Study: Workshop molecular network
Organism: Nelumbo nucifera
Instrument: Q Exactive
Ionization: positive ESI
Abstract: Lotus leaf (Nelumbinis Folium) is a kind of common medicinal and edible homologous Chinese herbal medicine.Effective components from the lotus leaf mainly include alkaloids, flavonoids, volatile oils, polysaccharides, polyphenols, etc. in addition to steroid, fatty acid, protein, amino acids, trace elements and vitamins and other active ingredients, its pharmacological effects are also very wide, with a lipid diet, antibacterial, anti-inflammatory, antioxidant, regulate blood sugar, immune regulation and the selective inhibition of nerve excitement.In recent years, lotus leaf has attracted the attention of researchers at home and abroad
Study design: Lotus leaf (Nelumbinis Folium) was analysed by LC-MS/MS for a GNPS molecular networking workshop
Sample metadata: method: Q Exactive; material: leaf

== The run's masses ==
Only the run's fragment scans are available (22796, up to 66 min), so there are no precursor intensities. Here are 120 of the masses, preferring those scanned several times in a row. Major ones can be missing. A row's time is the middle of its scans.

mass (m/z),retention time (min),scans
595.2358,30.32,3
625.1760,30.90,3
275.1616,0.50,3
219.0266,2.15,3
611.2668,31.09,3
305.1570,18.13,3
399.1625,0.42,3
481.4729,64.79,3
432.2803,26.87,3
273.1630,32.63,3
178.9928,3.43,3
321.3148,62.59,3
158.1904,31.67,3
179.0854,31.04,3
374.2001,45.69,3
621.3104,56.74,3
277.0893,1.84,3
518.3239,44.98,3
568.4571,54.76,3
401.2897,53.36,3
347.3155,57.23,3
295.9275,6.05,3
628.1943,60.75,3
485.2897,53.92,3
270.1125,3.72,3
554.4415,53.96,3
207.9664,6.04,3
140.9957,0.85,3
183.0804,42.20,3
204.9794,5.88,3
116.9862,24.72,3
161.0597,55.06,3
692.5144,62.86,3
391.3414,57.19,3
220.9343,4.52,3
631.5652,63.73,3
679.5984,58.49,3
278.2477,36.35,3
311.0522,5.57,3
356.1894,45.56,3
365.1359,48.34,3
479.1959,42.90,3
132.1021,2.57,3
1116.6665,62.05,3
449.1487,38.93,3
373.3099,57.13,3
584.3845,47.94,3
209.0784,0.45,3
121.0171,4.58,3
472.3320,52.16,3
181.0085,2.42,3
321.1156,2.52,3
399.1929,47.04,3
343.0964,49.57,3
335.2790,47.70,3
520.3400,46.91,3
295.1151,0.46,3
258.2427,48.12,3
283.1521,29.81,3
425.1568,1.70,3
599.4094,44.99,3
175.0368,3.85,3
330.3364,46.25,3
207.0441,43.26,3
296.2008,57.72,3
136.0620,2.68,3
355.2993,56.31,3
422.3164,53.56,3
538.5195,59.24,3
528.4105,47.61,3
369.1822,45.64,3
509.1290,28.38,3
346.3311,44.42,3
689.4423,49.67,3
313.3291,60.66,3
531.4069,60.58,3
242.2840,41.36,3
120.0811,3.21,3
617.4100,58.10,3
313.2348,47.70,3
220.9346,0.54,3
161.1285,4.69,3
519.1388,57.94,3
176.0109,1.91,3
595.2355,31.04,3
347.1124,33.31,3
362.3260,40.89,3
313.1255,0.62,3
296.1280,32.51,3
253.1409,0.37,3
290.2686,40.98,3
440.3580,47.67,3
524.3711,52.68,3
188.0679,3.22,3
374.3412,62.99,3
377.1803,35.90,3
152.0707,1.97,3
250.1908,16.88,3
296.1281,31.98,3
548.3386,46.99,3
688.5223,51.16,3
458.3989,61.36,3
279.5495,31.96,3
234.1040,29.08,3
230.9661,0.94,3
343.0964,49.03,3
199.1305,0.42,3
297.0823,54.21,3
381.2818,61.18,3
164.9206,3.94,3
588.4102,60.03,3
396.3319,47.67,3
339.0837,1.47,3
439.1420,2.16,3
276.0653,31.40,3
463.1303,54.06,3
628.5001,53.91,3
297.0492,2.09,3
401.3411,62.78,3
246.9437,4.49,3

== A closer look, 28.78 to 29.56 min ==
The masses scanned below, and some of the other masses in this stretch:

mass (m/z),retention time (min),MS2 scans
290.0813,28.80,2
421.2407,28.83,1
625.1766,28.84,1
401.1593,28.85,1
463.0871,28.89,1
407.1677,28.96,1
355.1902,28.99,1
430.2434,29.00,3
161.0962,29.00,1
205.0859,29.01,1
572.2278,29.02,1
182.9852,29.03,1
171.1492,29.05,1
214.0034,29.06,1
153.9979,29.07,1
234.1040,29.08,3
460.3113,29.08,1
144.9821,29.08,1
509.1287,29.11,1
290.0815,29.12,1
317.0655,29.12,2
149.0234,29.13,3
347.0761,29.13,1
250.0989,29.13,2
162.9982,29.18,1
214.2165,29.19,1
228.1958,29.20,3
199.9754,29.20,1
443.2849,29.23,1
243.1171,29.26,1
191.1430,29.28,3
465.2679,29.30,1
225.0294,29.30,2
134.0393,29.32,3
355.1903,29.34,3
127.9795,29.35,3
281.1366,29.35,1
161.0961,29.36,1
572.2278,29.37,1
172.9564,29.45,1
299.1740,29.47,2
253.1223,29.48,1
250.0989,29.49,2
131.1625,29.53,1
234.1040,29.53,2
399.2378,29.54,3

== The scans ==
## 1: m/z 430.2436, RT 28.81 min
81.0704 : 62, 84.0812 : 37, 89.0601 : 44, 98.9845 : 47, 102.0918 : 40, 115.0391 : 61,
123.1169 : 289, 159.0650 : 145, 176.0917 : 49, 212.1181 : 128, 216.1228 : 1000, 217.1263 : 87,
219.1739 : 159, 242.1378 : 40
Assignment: Likely COC(=O)CCC(=O)OCCN1C(C)(C)CC(OC(=O)CCC(=O)OC)CC1(C)C (C21H35NO8, [M+H]+). Confidence 0.76. Likely class: Carboxylic acids and derivatives.
Ranked candidates for C21H35NO8 [M+H]+:
COC(=O)CCC(=O)OCCN1C(C)(C)CC(OC(=O)CCC(=O)OC)CC1(C)C (76%)
not listed (24%)

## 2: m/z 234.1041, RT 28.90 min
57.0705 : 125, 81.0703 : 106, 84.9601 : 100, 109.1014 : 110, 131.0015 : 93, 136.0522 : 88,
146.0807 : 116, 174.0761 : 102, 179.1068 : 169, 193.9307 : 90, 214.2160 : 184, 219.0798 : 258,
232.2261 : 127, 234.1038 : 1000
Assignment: Small ions: 81.0703 C6H9+.

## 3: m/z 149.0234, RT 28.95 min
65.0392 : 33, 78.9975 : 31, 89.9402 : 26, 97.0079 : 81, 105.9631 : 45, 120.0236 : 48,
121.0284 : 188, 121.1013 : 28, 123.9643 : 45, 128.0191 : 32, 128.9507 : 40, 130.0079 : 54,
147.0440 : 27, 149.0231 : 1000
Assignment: Mass differences fit CO to 121.0284. Composition C8H5O3+; not identified further.

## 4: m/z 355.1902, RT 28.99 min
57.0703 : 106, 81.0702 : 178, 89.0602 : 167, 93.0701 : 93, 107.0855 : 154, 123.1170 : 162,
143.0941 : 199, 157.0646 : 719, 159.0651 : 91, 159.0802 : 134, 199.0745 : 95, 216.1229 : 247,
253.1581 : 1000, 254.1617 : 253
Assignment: Likely formula C22H26O4 ([M+H]+, ion C22H27O4+). Confidence 0.93. Likely class: Steroids and steroid derivatives.
Ranked candidates for C22H26O4 [M+H]+:
CC(=O)Oc1ccc2c(c1)CCC1C2=CCC2(C)C(OC(C)=O)CCC12 (22%)
not listed (78%)

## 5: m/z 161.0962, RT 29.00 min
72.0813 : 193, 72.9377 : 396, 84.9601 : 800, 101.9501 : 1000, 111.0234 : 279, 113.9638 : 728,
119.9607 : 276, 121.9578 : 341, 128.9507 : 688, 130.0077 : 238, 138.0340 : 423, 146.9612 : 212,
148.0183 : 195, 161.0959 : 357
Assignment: Tentative composition C11H13O+. The call may need more than this one scan. Some main peaks are unassigned, so the spectrum may be mixed.

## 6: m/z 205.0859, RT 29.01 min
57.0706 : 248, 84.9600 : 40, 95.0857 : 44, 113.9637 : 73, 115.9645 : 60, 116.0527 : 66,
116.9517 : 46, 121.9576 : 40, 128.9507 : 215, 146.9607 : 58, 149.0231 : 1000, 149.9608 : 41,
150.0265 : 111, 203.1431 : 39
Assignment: Composition C12H13O3+; not identified further. Confidence 0.96.
Ranked candidates for C12H14O4 [M+H-H2O]+:
Diethyl phthalate, CCOC(=O)c1ccccc1C(=O)OCC (25%)
Monobutyl phthalate, CCCCOC(=O)c1ccccc1C(=O)O (14%)
not listed (61%)

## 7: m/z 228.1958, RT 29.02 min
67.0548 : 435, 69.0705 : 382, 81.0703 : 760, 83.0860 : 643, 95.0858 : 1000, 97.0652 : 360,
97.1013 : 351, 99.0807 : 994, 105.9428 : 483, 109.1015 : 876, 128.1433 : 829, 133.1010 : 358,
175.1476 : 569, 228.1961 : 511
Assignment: Composition C13H26NO2+; not identified further. Confidence 1.00.

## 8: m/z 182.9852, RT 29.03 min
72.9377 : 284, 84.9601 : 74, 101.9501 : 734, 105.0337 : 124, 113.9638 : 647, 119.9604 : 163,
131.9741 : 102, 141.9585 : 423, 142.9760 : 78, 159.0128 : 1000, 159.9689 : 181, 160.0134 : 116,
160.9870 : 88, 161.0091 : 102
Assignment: Reads as inorganic or metal-containing ion. Confidence 0.80.

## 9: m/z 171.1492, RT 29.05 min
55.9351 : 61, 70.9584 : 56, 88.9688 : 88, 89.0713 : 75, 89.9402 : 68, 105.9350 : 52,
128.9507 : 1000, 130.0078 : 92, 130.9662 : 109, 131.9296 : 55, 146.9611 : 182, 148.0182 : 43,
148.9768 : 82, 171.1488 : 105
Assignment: Tentative composition C9H19N2O+. The call may need more than this one scan. Some main peaks are unassigned, so the spectrum may be mixed.

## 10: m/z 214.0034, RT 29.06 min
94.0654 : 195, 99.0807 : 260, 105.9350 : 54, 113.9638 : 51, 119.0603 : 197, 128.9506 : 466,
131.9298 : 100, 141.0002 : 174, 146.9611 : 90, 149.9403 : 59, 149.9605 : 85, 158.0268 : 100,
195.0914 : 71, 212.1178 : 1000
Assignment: Not annotated.

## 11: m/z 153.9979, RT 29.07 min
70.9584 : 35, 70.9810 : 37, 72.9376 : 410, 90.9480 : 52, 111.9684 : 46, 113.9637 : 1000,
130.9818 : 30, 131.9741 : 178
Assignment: Reads as inorganic or metal-containing ion. Confidence 0.80.

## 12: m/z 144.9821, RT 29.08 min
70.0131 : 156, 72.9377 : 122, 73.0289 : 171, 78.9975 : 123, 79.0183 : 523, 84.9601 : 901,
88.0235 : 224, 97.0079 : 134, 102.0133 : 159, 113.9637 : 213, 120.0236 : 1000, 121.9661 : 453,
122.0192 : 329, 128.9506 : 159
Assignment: Mass differences fit C2H4O2 to 84.9601.

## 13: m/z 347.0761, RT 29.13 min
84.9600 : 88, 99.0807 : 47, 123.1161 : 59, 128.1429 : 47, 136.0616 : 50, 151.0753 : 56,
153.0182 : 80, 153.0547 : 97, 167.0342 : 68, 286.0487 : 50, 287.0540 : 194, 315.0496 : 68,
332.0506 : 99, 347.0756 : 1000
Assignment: Mass differences fit CH4O to 315.0496. Small ions: 153.0547 C8H9O3+, 136.0616 C5H6N5+, 99.0807 C6H11O+. Commonly read as 136.0616 (protonated adenine), though other structures fit.

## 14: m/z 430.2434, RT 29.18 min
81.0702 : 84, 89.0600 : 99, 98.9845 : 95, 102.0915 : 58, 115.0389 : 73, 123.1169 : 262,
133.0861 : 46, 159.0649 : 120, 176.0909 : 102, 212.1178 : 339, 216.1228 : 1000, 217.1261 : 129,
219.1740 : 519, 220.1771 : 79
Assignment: Likely COC(=O)CCC(=O)OCCN1C(C)(C)CC(OC(=O)CCC(=O)OC)CC1(C)C (C21H35NO8, [M+H]+). Confidence 0.73.
Ranked candidates for C21H35NO8 [M+H]+:
COC(=O)CCC(=O)OCCN1C(C)(C)CC(OC(=O)CCC(=O)OC)CC1(C)C (73%)
not listed (27%)

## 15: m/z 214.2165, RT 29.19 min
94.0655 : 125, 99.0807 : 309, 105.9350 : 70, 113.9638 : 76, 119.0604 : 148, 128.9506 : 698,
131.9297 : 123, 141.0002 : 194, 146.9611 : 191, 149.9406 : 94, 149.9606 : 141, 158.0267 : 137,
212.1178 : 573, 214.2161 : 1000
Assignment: Tentative composition C13H28NO+. Some main peaks are unassigned, so the spectrum may be mixed.

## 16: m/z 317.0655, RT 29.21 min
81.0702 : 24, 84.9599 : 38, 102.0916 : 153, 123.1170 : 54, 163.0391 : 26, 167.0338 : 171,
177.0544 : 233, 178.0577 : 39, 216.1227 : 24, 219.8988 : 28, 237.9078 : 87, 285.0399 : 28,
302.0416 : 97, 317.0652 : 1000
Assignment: Composition C16H13O7+; not identified further. Confidence 0.94.

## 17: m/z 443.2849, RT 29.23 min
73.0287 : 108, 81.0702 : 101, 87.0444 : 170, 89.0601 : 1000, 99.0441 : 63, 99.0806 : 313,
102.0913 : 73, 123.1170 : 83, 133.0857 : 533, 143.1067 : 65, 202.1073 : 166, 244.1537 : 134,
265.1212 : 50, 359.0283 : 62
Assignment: Likely formula C20H42O10 ([M+H]+, ion C20H43O10+). Confidence 0.92. Likely class: Organooxygen compounds.
Ranked candidates for C20H42O10 [M+H]+:
CCC(CO)(COCCOCCOCCO)COCCOCCOCCOCCO (in silico) (8%)
CCC(COCCOCCO)(COCCOCCO)COCCOCCOCCO (7%)
CCC(O)COCCOCCOCCOCCOCCOCCOCCOCCO (4%)
OCCOCCOCCOCCOCCCCC(O)COCCOCCOCCO (in silico) (3%)
not listed (78%)

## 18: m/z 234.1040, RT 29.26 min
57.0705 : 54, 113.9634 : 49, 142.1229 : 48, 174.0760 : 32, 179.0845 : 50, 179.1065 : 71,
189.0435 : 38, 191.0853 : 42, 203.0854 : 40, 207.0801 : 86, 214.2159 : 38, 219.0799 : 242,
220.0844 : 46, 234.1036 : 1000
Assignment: Unknown.

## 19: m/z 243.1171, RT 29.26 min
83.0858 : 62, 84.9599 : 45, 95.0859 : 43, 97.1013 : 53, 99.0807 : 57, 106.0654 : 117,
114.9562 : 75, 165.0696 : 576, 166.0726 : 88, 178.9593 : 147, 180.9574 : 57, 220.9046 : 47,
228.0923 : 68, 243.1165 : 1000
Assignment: Composition C19H15+; not identified further. Confidence 0.93.

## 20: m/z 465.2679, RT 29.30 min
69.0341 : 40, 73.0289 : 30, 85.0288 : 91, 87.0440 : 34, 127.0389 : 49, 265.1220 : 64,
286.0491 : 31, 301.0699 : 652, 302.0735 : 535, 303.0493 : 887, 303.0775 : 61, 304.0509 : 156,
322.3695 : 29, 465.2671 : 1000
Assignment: Elutes with scan 17, and the two masses fit one molecule, C20H42O10, as [M+H]+ there and [M+Na]+ here. That would make the ion C20H42NaO10+.

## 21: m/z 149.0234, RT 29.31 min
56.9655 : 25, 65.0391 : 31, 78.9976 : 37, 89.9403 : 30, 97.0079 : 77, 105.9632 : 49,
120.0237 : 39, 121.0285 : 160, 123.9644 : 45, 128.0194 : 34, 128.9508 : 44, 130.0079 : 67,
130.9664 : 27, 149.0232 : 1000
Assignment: Mass differences fit CO to 121.0285. Composition C8H5O3+; not identified further.

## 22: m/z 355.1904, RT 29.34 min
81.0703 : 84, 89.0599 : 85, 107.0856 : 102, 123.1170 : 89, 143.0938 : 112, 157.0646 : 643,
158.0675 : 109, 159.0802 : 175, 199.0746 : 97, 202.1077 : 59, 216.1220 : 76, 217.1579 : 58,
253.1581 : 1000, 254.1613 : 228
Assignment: Likely formula C22H26O4 ([M+H]+, ion C22H27O4+). Confidence 0.96. Likely class: Steroids and steroid derivatives.
Ranked candidates for C22H26O4 [M+H]+:
CC(=O)Oc1ccc2c(c1)CCC1C2=CCC2(C)C(OC(C)=O)CCC12 (22%)
not listed (78%)

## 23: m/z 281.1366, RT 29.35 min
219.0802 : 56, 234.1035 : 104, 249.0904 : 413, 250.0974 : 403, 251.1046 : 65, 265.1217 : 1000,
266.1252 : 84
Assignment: Composition C18H18NO2+; not identified further. The selected precursor is its M+1 isotope peak.

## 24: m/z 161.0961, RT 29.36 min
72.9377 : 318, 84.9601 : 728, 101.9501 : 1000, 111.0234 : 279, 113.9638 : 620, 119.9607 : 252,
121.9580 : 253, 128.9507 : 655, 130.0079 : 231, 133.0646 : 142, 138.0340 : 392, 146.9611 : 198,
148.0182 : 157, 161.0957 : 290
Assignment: Mass differences fit C2H4 to 133.0646. Tentative composition C11H13O+. The call may need more than this one scan. Some main peaks are unassigned, so the spectrum may be mixed.

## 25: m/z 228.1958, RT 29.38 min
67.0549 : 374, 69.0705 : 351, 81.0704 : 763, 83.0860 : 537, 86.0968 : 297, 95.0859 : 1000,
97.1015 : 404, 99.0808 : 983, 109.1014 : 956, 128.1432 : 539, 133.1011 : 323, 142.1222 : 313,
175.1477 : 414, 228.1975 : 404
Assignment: Composition C13H26NO2+; not identified further. Confidence 1.00.

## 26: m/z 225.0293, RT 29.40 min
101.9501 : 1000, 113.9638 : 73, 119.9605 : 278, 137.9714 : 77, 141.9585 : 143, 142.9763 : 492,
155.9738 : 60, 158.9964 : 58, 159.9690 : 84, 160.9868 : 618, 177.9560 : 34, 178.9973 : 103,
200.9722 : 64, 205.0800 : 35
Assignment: Reads as inorganic or metal-containing ion. Confidence 0.80.

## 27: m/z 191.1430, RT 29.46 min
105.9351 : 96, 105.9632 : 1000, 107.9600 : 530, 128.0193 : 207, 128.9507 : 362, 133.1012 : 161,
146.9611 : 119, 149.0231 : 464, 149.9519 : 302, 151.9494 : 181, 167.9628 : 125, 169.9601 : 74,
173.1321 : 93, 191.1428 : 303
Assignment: Tentative composition C13H19O+. Some main peaks are unassigned, so the spectrum may be mixed.

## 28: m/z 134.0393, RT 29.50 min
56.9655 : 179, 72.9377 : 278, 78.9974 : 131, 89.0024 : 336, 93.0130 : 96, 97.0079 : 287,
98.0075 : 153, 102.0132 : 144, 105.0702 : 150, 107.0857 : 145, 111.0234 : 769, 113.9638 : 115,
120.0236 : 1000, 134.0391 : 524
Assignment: Mass differences fit CH4O to 102.0132.

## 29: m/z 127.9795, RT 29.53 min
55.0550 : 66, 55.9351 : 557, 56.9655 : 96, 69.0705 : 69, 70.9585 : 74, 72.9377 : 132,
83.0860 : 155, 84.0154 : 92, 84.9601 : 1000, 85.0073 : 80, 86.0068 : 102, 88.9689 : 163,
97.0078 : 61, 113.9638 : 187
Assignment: Reads as inorganic or metal-containing ion. Confidence 0.80.

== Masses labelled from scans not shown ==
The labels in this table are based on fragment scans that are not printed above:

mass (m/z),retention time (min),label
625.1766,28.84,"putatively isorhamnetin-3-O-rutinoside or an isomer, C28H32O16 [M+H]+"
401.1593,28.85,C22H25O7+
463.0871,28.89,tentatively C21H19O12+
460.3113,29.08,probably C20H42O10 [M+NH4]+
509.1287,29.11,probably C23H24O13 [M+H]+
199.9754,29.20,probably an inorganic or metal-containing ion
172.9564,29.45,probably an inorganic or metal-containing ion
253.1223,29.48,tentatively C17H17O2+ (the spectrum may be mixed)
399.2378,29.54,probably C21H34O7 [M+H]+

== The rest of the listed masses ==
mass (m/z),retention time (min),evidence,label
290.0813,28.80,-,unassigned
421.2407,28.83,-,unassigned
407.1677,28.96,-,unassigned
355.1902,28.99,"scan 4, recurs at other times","probably C22H26O4 [M+H]+ (perhaps background, or a peak's tail)"
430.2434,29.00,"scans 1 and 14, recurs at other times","likely COC(=O)CCC(=O)OCCN1C(C)(C)CC(OC(=O)CCC(=O)OC)CC1(C)C, C21H35NO8 [M+H]+, usually a lab contaminant (perhaps background, or a peak's tail)"
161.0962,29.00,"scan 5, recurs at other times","tentatively C11H13O+ (the spectrum may be mixed) (perhaps background, or a peak's tail)"
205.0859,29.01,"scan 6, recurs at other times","C12H13O3+ (perhaps background, or a peak's tail)"
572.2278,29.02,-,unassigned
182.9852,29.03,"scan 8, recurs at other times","probably an inorganic or metal-containing ion (perhaps background, or a peak's tail)"
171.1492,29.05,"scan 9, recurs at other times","tentatively C9H19N2O+ (the spectrum may be mixed) (perhaps background, or a peak's tail)"
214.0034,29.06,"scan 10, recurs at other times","unassigned (perhaps background, or a peak's tail)"
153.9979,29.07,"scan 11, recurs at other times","probably an inorganic or metal-containing ion (perhaps background, or a peak's tail)"
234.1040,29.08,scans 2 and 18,unassigned
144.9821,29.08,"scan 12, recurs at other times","unassigned (perhaps background, or a peak's tail)"
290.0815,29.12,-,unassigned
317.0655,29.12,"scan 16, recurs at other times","C16H13O7+ (perhaps background, or a peak's tail)"
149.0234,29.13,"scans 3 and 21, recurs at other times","probably C8H5O3+ (perhaps background, or a peak's tail)"
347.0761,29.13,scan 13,unassigned
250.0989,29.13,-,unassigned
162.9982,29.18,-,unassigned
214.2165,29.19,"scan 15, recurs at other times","tentatively C13H28NO+ (the spectrum may be mixed) (perhaps background, or a peak's tail)"
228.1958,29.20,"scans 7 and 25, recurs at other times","C13H26NO2+ (perhaps background, or a peak's tail)"
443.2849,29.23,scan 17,probably C20H42O10 [M+H]+
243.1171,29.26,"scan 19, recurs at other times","C19H15+ (perhaps background, or a peak's tail)"
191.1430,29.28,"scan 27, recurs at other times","tentatively C13H19O+ (the spectrum may be mixed) (perhaps background, or a peak's tail)"
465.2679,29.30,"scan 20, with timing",probably [M+Na]+ of the molecule that gives 443.2849 (C20H42O10)
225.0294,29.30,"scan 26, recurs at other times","probably an inorganic or metal-containing ion (perhaps background, or a peak's tail)"
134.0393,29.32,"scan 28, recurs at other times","unassigned (perhaps background, or a peak's tail)"
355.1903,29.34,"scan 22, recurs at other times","probably C22H26O4 [M+H]+ (perhaps background, or a peak's tail)"
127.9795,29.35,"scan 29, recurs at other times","probably an inorganic or metal-containing ion (perhaps background, or a peak's tail)"
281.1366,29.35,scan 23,perhaps an isotope peak of C18H18NO2+
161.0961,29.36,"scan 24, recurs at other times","tentatively C11H13O+ (the spectrum may be mixed) (perhaps background, or a peak's tail)"
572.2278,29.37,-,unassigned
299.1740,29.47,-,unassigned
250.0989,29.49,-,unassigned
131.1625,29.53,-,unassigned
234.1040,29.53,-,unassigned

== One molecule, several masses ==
- At 29.23 min, 2 masses probably come from one molecule, C20H42O10: 443.2849 [M+H]+ and 465.2679 [M+Na]+.